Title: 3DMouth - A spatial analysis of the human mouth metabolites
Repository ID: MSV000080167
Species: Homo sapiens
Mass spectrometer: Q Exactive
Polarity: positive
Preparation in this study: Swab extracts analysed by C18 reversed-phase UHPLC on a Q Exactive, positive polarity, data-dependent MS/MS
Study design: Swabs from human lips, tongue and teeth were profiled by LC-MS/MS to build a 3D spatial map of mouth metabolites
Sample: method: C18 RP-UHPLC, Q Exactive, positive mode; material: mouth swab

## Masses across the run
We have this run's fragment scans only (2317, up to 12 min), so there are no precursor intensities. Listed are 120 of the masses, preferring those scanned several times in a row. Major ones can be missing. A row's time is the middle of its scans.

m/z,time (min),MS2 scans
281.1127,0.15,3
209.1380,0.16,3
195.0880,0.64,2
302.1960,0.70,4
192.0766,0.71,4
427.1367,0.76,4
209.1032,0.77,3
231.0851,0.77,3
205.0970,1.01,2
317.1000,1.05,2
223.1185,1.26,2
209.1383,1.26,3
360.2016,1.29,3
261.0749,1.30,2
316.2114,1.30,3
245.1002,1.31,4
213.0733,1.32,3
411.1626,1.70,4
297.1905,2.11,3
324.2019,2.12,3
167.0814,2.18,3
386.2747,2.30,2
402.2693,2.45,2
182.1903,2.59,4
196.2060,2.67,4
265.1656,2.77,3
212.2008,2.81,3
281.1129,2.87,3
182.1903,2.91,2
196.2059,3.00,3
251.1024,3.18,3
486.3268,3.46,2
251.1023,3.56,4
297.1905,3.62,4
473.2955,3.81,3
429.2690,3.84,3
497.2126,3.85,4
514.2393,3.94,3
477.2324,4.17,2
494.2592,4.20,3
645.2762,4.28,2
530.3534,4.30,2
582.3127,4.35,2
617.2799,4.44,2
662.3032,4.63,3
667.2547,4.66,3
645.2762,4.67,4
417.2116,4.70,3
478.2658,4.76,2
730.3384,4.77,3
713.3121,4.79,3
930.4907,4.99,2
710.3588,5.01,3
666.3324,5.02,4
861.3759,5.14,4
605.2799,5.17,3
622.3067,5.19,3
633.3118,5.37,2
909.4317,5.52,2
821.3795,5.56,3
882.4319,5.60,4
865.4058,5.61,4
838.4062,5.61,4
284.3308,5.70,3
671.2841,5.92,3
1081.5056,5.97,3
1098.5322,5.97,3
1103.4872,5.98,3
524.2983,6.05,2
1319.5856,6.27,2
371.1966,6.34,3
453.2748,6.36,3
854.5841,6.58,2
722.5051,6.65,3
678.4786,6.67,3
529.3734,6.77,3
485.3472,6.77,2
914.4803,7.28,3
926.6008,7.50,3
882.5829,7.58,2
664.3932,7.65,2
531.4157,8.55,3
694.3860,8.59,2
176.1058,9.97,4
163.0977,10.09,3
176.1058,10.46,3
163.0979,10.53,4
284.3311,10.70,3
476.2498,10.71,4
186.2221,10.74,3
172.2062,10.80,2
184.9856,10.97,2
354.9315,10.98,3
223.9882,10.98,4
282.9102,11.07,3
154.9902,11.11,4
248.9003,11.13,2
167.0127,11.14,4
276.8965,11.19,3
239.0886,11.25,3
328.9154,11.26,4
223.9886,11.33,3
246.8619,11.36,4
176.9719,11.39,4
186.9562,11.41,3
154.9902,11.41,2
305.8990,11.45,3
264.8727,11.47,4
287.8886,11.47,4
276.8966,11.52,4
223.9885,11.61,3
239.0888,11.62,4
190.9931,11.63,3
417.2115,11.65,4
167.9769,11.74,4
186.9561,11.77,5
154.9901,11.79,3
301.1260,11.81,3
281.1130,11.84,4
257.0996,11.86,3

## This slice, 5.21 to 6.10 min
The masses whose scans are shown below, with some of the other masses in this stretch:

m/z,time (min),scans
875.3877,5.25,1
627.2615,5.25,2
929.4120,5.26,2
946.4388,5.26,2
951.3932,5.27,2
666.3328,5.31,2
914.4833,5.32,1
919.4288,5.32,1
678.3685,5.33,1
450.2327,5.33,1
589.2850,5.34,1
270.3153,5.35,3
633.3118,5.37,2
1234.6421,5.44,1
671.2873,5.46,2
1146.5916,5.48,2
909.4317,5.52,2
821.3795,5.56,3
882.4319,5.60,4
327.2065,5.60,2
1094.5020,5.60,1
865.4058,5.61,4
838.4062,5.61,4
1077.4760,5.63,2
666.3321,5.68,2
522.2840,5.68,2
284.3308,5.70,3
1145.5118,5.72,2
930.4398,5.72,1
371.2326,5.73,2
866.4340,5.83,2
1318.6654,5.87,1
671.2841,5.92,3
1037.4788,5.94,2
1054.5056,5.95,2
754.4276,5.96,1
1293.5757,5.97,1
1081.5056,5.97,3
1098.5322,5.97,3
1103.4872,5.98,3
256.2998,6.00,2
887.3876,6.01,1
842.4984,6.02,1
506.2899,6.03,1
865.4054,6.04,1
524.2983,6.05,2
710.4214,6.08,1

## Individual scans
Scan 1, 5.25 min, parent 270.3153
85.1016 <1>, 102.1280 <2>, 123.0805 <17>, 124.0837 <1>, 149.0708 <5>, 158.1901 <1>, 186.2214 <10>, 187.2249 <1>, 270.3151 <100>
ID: Ion formula C18H40N+; adduct and structure open.

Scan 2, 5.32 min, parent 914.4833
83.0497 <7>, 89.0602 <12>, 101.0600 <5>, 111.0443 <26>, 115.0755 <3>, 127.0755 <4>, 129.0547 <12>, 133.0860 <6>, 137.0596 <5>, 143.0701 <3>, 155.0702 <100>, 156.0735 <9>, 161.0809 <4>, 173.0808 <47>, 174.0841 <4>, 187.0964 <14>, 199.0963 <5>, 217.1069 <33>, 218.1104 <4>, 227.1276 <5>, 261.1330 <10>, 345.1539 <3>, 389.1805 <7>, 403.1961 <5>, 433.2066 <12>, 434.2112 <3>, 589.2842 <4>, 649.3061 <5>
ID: By mass alone: 89.0602 C4H9O2+, 83.0497 C5H7O+. No formula scored well. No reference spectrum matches.

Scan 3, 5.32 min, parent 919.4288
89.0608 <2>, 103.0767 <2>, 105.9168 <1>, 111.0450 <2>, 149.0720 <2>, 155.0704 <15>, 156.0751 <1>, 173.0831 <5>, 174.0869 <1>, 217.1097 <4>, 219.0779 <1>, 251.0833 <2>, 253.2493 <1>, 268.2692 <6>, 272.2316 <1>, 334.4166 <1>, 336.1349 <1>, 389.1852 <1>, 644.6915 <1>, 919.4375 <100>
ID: By mass alone: 111.0450 C6H7O2+, 103.0767 C5H11O2+, 89.0608 C4H9O2+. No formula scored well. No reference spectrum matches.

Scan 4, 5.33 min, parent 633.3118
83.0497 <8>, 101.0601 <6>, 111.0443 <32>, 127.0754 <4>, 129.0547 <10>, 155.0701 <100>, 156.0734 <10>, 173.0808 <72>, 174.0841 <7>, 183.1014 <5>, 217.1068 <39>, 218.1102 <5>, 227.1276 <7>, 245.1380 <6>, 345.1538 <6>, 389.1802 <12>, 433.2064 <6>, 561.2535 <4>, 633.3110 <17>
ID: Tentative composition C30H49O14+.
Fragment ions:
- m/z 83.0497 C5H7O+
- m/z 101.0601 C5H9O2+
- m/z 111.0443 C6H7O2+
- m/z 129.0547 C6H9O3+
- m/z 183.1014 C10H15O3+
- m/z 217.1068 C10H17O5+
- m/z 227.1276 C12H19O4+
- m/z 245.1380 C12H21O5+
- m/z 345.1538 C16H25O8+
- m/z 389.1802 C18H29O9+
- m/z 433.2064 C20H33O10+
- m/z 633.3110 C30H49O14+ precursor

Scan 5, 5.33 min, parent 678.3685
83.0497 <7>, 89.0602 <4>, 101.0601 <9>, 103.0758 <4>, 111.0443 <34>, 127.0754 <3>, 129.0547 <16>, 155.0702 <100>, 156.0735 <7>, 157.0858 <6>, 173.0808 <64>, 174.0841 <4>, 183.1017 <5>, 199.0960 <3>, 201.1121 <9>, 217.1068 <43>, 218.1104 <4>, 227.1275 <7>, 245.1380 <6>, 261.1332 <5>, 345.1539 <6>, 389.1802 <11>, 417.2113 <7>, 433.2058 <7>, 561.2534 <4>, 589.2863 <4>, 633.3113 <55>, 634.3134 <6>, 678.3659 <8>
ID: Neutral losses: C2H7N to 633.3113. By mass alone: 83.0497 C5H7O+. Ranked ion formulas (unconfirmed): C32H56NO14+ 0.44. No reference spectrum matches.

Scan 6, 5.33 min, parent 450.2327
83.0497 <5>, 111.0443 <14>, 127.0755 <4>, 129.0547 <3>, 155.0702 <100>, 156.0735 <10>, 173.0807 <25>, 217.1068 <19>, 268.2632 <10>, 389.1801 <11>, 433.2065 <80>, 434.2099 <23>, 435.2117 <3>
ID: [M+NH4]+ of C20H32O10, probably 1,4,7,14,17,20-hexaoxacyclohexacosane-8,13,21,26-tetrone, O=C1CCCCC(=O)OCCOCCOC(=O)CCCCC(=O)OCCOCCO1. Likely class: Carboxylic acids and derivatives.
Structure candidates for C20H32O10 [M+NH4]+, most likely first:
- 1,4,7,14,17,20-hexaoxacyclohexacosane-8,13,21,26-tetrone, O=C1CCCCC(=O)OCCOCCOC(=O)CCCCC(=O)OCCOCCO1, p=0.74
- other, p=0.26
Fragment ions:
- m/z 83.0497 C5H7O+
- m/z 111.0443 C6H7O2+
- m/z 127.0755 C7H11O2+
- m/z 217.1068 C10H17O5+
- m/z 389.1801 C18H29O9+ (C2H7NO lost)
- m/z 433.2065 C20H33O10+ (NH3 lost)

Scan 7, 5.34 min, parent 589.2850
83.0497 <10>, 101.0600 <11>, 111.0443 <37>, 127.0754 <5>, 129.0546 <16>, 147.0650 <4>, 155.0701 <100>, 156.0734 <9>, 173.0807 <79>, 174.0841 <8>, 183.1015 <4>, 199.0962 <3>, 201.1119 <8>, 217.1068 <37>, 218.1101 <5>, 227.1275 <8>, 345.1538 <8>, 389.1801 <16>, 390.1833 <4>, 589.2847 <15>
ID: Tentative composition C28H45O13+.
Fragment ions:
- m/z 83.0497 C5H7O+
- m/z 101.0600 C5H9O2+
- m/z 111.0443 C6H7O2+
- m/z 127.0754 C7H11O2+
- m/z 129.0546 C6H9O3+
- m/z 183.1015 C10H15O3+
- m/z 201.1119 C10H17O4+
- m/z 217.1068 C10H17O5+
- m/z 227.1275 C12H19O4+
- m/z 345.1538 C16H25O8+
- m/z 389.1801 C18H29O9+
- m/z 589.2847 C28H45O13+ precursor

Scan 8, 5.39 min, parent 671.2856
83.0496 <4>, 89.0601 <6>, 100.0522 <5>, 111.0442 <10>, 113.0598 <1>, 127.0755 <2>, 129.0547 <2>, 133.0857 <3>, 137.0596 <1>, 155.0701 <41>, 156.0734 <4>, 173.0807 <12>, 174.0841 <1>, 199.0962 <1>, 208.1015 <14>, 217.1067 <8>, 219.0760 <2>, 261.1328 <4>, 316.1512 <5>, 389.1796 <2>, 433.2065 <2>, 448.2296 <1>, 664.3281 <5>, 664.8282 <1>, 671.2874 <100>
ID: Likely formula C30H48O15 ([M+Na]+, ion C30H48NaO15+). Another ion of the same compound would help confirm this.
Fragment ions:
- m/z 83.0496 C5H7O+
- m/z 89.0601 C4H9O2+
- m/z 111.0442 C6H7O2+
- m/z 127.0755 C7H11O2+
- m/z 129.0547 C6H9O3+
- m/z 217.1067 C10H17O5+
- m/z 671.2874 C30H48NaO15+ precursor

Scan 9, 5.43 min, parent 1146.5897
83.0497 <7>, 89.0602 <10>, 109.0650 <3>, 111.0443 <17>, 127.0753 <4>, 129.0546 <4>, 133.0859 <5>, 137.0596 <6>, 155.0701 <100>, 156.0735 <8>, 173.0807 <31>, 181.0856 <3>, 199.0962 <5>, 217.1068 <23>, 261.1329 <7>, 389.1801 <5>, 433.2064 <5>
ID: Tentative composition C52H92NO26+. Another ion of the same compound would help confirm this.
Fragment ions:
- m/z 83.0497 C5H7O+
- m/z 89.0602 C4H9O2+
- m/z 111.0443 C6H7O2+
- m/z 127.0753 C7H11O2+
- m/z 129.0546 C6H9O3+
- m/z 137.0596 C8H9O2+
- m/z 199.0962 C10H15O4+
- m/z 217.1068 C10H17O5+
- m/z 261.1329 C12H21O6+
- m/z 389.1801 C18H29O9+
- m/z 433.2064 C20H33O10+

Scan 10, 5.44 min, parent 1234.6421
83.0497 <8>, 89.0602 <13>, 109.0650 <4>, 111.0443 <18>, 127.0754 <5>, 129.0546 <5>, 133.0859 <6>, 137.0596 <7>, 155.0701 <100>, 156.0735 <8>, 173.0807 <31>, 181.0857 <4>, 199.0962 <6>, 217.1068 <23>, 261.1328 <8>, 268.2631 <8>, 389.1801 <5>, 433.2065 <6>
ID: Tentative composition C56H100NO28+. Another ion of the same compound would help confirm this.
Fragment ions:
- m/z 83.0497 C5H7O+
- m/z 89.0602 C4H9O2+
- m/z 111.0443 C6H7O2+
- m/z 127.0754 C7H11O2+
- m/z 129.0546 C6H9O3+
- m/z 137.0596 C8H9O2+
- m/z 181.0857 C10H13O3+
- m/z 199.0962 C10H15O4+
- m/z 217.1068 C10H17O5+
- m/z 261.1328 C12H21O6+
- m/z 268.2631 C17H34NO+
- m/z 389.1801 C18H29O9+
- m/z 433.2065 C20H33O10+

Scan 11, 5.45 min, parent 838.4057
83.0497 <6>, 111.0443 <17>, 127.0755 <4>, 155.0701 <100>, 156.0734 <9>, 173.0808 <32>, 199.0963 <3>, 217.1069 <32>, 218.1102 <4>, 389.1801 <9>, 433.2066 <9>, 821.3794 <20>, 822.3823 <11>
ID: Likely formula C38H60O19 ([M+NH4]+, ion C38H64NO19+).
Fragment ions:
- m/z 83.0497 C5H7O+
- m/z 111.0443 C6H7O2+
- m/z 217.1069 C10H17O5+
- m/z 389.1801 C18H29O9+
- m/z 433.2066 C20H33O10+
- m/z 821.3794 C38H61O19+ (NH3 lost)
- m/z 822.3823 C37H60NO19+ (CH4 lost)

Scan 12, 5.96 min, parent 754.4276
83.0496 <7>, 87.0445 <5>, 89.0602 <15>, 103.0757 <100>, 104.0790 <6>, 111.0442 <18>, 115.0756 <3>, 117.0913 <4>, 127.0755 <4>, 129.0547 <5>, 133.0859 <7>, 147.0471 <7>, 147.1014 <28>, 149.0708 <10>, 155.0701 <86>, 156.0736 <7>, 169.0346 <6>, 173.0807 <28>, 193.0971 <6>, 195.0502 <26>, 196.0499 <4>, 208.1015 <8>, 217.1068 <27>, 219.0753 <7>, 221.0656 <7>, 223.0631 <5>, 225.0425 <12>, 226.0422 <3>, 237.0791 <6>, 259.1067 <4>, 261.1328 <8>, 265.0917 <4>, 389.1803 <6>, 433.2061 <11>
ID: By mass alone: 89.0602 C4H9O2+, 87.0445 C4H7O2+. Possible markers: 89.0602 (polyethylene glycol unit). No formula scored well. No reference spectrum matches.

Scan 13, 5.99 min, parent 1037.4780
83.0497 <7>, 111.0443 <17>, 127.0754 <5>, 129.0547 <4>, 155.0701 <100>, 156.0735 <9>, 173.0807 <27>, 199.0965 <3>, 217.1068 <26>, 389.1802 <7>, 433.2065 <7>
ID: Tentative composition C48H77O24+.
Fragment ions:
- m/z 83.0497 C5H7O+
- m/z 111.0443 C6H7O2+
- m/z 127.0754 C7H11O2+
- m/z 129.0547 C6H9O3+
- m/z 217.1068 C10H17O5+
- m/z 389.1802 C18H29O9+
- m/z 433.2065 C20H33O10+

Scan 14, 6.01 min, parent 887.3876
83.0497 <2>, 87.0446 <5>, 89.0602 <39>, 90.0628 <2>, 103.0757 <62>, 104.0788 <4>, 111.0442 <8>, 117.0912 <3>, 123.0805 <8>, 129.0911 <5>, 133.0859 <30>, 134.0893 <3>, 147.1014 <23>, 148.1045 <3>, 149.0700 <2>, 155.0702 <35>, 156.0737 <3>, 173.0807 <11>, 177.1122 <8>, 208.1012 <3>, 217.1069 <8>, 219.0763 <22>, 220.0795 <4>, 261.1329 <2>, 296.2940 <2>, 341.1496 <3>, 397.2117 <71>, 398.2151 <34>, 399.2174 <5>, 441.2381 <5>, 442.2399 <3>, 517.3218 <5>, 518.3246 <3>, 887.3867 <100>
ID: Likely formula C40H64O20 ([M+Na]+, ion C40H64NaO20+). Another ion of the same compound would help confirm this.
Fragment ions:
- m/z 87.0446 C4H7O2+
- m/z 89.0602 C4H9O2+
- m/z 103.0757 C5H11O2+
- m/z 111.0442 C6H7O2+
- m/z 117.0912 C6H13O2+
- m/z 123.0805 C8H11O+
- m/z 129.0911 C7H13O2+
- m/z 147.1014 C7H15O3+
- m/z 177.1122 C8H17O4+
- m/z 217.1069 C10H17O5+
- m/z 517.3218 C23H49O12+
- m/z 887.3867 C40H64NaO20+ precursor

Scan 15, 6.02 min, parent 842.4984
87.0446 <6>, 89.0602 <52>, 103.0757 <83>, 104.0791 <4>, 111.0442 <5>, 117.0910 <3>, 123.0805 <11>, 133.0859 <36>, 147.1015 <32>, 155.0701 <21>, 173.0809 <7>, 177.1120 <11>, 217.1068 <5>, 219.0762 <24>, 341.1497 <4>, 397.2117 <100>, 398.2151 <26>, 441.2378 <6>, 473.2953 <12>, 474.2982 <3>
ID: By mass alone: 89.0602 C4H9O2+, 87.0446 C4H7O2+. Possible markers: 89.0602 (polyethylene glycol unit). No formula scored well. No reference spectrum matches.

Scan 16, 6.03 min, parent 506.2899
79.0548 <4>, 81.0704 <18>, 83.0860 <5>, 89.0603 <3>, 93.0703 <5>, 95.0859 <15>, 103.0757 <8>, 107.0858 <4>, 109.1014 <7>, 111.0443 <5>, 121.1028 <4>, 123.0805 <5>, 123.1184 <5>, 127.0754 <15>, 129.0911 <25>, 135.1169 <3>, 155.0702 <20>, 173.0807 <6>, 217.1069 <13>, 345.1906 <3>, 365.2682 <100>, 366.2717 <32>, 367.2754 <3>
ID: By mass alone: 109.1014 C8H13+, 95.0859 C7H11+, 93.0703 C7H9+, 83.0860 C6H11+, 81.0704 C6H9+. No formula scored well. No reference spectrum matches.

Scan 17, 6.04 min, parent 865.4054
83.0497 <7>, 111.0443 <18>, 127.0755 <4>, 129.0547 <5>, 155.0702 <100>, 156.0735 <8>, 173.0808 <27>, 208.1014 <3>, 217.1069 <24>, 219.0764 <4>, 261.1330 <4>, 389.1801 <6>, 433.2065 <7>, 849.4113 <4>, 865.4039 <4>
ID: Comes out with scan 14, and the two masses fit one molecule, C40H64O20, as [M+Na]+ there and [M+H]+ here. So this ion is probably C40H65O20+.
Structure candidates for C40H64O20 [M+H]+, most likely first:
- O=C1CCCCC(=O)OCCOCCOC(=O)CCCCC(=O)OCCOCCOC(=O)CCCCC(=O)OCCOCCOC(=O)CCCCC(=O)OCCOCCO1 (in silico), p=0.20
- other, p=0.80
Fragment ions:
- m/z 83.0497 C5H7O+
- m/z 111.0443 C6H7O2+
- m/z 127.0755 C7H11O2+
- m/z 129.0547 C6H9O3+
- m/z 217.1069 C10H17O5+
- m/z 389.1801 C18H29O9+
- m/z 433.2065 C20H33O10+
- m/z 865.4039 C40H65O20+ precursor

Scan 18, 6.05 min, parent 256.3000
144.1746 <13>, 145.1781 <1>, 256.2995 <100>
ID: Ion formula C17H38N+; adduct and structure open. Likely class: Organonitrogen compounds.
Fragment ions:
- m/z 144.1746 C9H22N+
- m/z 256.2995 C17H38N+ precursor

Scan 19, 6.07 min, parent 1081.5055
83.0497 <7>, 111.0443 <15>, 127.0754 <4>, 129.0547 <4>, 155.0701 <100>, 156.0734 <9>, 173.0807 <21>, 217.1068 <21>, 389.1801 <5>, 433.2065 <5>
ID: Tentative composition C50H81O25+.
Fragment ions:
- m/z 83.0497 C5H7O+
- m/z 111.0443 C6H7O2+
- m/z 127.0754 C7H11O2+
- m/z 129.0547 C6H9O3+
- m/z 217.1068 C10H17O5+
- m/z 389.1801 C18H29O9+
- m/z 433.2065 C20H33O10+

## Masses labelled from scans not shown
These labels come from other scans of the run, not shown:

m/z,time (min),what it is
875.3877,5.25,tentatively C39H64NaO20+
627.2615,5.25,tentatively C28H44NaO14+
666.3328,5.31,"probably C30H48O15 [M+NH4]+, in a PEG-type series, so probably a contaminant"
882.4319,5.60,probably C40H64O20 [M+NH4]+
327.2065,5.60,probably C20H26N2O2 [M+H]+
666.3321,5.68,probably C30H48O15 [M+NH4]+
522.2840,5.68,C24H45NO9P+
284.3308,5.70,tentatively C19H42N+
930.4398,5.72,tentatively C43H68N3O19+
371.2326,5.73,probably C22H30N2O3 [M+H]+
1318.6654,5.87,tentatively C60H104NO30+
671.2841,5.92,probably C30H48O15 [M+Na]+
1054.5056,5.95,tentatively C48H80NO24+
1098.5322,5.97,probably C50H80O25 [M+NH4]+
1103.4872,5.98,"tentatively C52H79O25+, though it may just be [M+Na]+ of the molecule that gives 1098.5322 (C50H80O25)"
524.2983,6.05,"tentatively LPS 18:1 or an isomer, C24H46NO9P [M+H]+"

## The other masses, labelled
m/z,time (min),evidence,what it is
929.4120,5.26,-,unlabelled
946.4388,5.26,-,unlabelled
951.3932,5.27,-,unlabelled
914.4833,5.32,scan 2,unlabelled
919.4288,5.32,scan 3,unlabelled
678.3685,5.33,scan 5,unlabelled
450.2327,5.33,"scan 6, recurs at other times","likely 1,4,7,14,17,20-hexaoxacyclohexacosane-8,13,21,26-tetrone, C20H32O10 [M+NH4]+, usually a lab contaminant (perhaps background, or a peak's tail)"
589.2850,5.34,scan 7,tentatively C28H45O13+
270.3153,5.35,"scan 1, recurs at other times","probably C18H40N+ (perhaps background, or a peak's tail)"
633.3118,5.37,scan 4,tentatively C30H49O14+
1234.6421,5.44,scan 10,"tentatively C56H100NO28+, in a PEG-type series, so probably a contaminant"
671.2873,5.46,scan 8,probably C30H48O15 [M+Na]+
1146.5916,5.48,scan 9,"tentatively C52H92NO26+, in a PEG-type series, so probably a contaminant"
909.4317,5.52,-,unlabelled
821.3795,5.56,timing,probably [M+H]+ of the molecule that gives 838.4062 (C38H60O19)
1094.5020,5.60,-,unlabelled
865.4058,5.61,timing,probably [M+H]+ of the molecule that gives 882.4319 (C40H64O20)
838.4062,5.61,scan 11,probably C38H60O19 [M+NH4]+
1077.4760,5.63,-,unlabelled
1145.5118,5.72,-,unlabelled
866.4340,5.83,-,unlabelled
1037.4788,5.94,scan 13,tentatively C48H77O24+
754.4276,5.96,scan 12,unlabelled
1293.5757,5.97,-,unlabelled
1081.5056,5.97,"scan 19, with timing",probably [M+H]+ of the molecule that gives 1098.5322 (C50H80O25)
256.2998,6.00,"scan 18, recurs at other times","C17H38N+ (perhaps background, or a peak's tail)"
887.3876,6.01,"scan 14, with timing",probably [M+Na]+ of the molecule that gives 865.4054 (C40H64O20)
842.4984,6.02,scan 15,unlabelled
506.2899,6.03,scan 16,unlabelled
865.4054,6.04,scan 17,probably C40H64O20 [M+H]+
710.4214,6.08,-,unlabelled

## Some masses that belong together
- At 5.60 min, 2 masses probably come from one molecule, C40H64O20: 882.4319 [M+NH4]+ and 865.4058 [M+H]+.
- At 5.61 min, 2 masses probably come from one molecule, C38H60O19: 838.4062 [M+NH4]+ and 821.3795 [M+H]+.
- At 5.97 min, 2 masses probably come from one molecule, C50H80O25: 1098.5322 [M+NH4]+ and 1081.5056 [M+H]+.
- At 6.04 min, 2 masses probably come from one molecule, C40H64O20: 865.4054 [M+H]+ and 887.3876 [M+Na]+.